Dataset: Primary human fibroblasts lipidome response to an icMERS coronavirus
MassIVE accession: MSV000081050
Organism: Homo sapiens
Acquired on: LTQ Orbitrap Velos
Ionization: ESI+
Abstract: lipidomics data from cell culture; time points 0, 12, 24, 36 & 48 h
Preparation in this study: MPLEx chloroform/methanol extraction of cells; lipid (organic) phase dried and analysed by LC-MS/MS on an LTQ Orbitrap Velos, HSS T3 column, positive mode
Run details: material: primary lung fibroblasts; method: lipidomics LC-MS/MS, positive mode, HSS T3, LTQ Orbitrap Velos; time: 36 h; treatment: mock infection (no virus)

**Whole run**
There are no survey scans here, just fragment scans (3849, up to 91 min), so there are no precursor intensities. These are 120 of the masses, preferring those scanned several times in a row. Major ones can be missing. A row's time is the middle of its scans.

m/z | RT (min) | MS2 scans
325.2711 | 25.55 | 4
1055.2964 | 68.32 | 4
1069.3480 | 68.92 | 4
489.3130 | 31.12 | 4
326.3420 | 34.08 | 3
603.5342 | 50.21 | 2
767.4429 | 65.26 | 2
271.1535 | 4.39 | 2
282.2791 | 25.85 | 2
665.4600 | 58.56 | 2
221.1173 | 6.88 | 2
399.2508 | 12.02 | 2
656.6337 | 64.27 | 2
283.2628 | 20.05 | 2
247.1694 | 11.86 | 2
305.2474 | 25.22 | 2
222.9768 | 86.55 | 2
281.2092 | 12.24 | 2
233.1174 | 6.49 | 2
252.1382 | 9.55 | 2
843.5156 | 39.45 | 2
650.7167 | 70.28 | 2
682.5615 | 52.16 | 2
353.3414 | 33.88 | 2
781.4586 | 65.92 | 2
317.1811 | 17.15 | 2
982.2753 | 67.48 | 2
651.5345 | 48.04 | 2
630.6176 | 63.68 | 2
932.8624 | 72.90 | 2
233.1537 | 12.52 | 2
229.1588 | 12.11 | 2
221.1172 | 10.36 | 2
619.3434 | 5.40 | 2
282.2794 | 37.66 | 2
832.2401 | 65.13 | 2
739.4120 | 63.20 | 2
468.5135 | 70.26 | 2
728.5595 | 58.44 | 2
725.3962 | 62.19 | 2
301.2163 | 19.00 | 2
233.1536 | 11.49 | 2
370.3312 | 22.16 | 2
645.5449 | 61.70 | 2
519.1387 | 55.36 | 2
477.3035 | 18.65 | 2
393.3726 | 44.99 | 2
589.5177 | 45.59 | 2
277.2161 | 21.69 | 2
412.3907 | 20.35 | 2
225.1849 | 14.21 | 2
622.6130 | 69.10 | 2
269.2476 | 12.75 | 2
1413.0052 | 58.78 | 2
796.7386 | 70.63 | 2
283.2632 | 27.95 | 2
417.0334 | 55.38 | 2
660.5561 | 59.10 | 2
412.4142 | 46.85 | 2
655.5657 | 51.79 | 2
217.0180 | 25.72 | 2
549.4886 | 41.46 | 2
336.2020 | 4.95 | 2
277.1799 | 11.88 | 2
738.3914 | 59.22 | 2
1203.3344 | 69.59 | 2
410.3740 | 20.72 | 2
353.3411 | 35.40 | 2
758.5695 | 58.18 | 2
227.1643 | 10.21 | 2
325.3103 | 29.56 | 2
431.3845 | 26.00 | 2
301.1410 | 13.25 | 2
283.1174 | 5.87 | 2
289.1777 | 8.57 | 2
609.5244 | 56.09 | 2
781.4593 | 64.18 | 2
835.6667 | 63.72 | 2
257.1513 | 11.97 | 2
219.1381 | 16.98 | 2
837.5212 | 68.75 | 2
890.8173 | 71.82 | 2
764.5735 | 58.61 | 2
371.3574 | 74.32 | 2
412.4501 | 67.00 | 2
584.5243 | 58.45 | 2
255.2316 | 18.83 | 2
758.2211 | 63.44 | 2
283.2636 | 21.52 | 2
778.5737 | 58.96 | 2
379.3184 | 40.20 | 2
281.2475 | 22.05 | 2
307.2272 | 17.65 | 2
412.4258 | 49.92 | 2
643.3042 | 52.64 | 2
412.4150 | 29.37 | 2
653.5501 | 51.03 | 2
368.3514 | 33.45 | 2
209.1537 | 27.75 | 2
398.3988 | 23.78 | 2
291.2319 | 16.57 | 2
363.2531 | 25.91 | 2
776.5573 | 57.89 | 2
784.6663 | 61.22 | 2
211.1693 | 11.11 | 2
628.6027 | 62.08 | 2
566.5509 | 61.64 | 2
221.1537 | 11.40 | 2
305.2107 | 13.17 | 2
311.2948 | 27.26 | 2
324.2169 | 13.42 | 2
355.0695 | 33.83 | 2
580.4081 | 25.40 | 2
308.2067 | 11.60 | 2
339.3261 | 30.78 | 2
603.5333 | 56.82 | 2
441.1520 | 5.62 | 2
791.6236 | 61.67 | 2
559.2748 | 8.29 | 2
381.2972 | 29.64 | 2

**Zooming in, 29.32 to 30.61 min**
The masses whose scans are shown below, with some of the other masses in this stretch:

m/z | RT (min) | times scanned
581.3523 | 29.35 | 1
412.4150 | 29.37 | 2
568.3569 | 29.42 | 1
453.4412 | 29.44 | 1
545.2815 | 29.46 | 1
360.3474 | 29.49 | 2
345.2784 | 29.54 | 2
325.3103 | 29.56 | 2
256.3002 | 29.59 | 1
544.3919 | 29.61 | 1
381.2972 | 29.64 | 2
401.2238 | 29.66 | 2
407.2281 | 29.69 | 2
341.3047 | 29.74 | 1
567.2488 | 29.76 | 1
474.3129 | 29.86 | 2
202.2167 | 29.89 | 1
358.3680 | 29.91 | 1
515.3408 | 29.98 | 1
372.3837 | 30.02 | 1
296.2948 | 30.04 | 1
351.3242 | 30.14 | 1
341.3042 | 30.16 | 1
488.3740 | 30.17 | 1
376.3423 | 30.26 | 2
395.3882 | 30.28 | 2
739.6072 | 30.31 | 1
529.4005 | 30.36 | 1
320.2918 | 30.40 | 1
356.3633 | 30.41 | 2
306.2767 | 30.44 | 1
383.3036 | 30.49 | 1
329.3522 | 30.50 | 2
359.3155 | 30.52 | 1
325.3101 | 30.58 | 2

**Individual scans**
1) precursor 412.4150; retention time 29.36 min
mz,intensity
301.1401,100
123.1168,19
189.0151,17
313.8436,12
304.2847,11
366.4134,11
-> Ion formula probably C26H54NO2+. A better scan would help confirm this. Much of the strong signal is not assigned to this ion.

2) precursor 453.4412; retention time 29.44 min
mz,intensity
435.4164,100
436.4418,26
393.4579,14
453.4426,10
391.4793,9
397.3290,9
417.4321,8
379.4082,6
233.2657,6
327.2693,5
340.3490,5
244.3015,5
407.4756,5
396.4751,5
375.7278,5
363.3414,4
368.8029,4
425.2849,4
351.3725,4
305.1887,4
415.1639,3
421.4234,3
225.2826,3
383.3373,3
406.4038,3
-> The ion is C28H57N2O2+. A better scan would help confirm this. Much of the strong signal is not assigned to this ion.

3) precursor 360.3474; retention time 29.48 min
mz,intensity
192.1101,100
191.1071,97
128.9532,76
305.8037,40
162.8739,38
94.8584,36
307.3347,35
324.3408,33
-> Ion formula probably C21H46NO3+. A better scan would help confirm this.

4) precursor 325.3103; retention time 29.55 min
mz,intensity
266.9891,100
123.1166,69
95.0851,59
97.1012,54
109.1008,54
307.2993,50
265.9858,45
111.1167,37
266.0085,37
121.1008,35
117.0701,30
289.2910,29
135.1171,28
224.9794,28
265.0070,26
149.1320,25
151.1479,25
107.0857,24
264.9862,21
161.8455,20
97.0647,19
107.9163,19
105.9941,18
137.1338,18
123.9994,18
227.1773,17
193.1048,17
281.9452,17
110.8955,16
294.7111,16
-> Ion formula probably C21H41O2+.

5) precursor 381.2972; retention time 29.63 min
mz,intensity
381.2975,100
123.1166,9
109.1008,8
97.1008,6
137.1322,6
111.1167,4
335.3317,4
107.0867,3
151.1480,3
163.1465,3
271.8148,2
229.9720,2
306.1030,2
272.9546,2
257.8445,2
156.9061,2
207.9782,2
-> Ion formula probably C21H42NaO4+. A better scan would help confirm this.
Peak assignments:
381.2975 C21H42NaO4+ precursor
151.1480 C11H19+
137.1322 C10H17+
123.1166 C9H15+
111.1167 C8H15+
109.1008 C8H13+
97.1008 C7H13+

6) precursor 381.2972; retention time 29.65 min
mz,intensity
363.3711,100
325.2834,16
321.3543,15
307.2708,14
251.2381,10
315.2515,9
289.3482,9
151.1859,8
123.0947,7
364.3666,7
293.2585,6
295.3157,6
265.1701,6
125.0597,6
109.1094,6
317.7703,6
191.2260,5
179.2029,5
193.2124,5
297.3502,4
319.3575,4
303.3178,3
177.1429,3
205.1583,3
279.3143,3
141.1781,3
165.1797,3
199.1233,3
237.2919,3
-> Ion formula probably C21H42NaO4+. A better scan would help confirm this. Much of the strong signal is not assigned to this ion.

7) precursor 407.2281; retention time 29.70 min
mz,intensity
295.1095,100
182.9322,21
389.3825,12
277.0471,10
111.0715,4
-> The ion is C20H39O4S2+. A better scan would help confirm this. Much of the strong signal is not assigned to this ion.

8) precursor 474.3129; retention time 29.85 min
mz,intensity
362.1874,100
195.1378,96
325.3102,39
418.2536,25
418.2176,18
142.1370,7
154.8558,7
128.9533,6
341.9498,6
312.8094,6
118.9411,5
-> Candidate ion formulas, none certain: C28H45NO3P+ 0.10.

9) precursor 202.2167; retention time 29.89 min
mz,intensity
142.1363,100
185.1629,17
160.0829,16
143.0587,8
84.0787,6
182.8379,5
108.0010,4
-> Ion formula probably C12H28NO+.

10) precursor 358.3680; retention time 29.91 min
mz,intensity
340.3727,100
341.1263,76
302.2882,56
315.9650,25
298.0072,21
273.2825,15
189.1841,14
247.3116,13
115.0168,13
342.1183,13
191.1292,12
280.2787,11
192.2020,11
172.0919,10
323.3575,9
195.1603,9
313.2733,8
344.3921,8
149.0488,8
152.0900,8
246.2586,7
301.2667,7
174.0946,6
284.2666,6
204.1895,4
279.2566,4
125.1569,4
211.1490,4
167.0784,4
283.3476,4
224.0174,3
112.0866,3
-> Ion formula probably C22H48NO2+.

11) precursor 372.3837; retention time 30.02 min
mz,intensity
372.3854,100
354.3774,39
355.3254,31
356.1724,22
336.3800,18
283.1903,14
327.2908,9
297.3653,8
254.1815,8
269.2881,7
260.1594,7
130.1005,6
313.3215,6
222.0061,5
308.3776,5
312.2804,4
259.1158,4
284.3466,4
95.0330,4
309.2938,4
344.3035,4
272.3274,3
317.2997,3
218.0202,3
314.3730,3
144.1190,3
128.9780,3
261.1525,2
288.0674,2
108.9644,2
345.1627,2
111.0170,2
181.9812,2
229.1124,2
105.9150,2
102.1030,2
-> The ion is C23H50NO2+. A better scan would help confirm this.

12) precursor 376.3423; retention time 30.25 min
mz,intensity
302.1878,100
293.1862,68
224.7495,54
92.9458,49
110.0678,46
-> Ion formula probably C21H46NO4+.

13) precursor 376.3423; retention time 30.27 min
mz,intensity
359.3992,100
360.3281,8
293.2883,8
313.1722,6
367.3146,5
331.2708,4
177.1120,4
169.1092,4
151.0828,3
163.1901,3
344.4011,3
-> Ion formula probably C21H46NO4+. A better scan would help confirm this. Much of the strong signal is not assigned to this ion.

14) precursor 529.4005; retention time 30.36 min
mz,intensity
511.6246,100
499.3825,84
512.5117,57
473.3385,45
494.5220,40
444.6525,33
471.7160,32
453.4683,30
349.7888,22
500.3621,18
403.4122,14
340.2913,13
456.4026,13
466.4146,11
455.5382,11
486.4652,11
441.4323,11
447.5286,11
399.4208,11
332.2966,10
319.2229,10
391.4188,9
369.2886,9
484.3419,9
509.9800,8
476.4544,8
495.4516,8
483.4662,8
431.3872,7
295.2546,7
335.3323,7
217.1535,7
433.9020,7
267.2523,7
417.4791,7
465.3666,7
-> Ion formula probably C32H53N2O4+. A better scan would help confirm this. Much of the strong signal is not assigned to this ion.

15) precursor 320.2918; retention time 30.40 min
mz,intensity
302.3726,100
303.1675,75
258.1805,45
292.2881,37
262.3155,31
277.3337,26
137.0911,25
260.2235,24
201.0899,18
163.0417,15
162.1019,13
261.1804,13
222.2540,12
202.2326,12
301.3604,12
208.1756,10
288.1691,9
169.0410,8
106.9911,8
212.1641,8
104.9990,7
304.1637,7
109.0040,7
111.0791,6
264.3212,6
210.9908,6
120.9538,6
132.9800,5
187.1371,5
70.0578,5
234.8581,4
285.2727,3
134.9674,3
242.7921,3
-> Ion formula probably C19H39NNaO+. This ion alone may not settle the call. Much of the strong signal is not assigned to this ion.

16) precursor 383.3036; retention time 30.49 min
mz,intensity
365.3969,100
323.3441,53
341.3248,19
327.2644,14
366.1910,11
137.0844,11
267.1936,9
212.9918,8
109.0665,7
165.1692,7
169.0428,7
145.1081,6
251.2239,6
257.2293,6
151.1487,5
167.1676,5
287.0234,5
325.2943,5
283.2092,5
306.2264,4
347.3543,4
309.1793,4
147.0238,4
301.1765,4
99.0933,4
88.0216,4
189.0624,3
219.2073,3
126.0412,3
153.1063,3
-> Small ions: 151.1487 C11H19+, 145.1081 C5H13N4O+.

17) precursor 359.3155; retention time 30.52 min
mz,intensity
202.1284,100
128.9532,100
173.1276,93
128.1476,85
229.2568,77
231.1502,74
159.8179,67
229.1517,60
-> Ion formula probably C21H43O4+. A better scan would help confirm this.

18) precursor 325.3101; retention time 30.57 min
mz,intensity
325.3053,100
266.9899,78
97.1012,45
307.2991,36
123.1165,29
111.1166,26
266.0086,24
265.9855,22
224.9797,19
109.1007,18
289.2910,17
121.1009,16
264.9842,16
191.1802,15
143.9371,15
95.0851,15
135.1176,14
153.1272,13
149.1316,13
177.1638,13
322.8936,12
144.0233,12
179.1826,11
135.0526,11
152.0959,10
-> Likely formula C21H40O2 ([M+H]+, ion C21H41O2+).

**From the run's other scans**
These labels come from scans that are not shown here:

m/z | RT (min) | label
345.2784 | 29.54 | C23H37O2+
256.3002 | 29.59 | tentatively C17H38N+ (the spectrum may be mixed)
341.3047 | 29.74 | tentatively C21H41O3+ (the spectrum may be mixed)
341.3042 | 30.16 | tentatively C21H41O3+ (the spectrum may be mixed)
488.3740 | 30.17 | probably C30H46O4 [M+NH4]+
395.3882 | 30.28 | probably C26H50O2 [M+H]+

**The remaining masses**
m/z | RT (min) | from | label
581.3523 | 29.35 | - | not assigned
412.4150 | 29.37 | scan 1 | tentatively C26H54NO2+ (the spectrum may be mixed)
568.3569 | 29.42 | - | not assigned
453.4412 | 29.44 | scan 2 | probably C28H57N2O2+ (the spectrum may be mixed)
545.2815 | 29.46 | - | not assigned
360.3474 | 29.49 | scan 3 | tentatively C21H46NO3+
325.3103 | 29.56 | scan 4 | tentatively C21H41O2+
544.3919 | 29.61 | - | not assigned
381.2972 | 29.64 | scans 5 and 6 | tentatively C21H42NaO4+
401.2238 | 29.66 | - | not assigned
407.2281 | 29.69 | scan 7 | probably C20H39O4S2+ (the spectrum may be mixed)
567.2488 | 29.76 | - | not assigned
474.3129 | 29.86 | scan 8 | not assigned
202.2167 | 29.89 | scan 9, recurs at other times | tentatively C12H28NO+ (perhaps background, or a peak's tail)
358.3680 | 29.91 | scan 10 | tentatively C22H48NO2+
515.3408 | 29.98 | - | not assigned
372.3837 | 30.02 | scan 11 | probably C23H50NO2+
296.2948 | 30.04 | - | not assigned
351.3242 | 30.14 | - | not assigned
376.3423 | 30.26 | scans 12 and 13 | tentatively C21H46NO4+
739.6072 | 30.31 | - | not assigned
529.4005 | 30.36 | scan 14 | tentatively C32H53N2O4+ (the spectrum may be mixed)
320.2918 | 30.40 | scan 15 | tentatively C19H39NNaO+ (the spectrum may be mixed)
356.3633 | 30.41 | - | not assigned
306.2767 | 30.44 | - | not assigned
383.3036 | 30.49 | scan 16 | not assigned
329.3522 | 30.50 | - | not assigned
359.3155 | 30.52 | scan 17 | tentatively C21H43O4+
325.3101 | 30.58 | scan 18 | probably C21H40O2 [M+H]+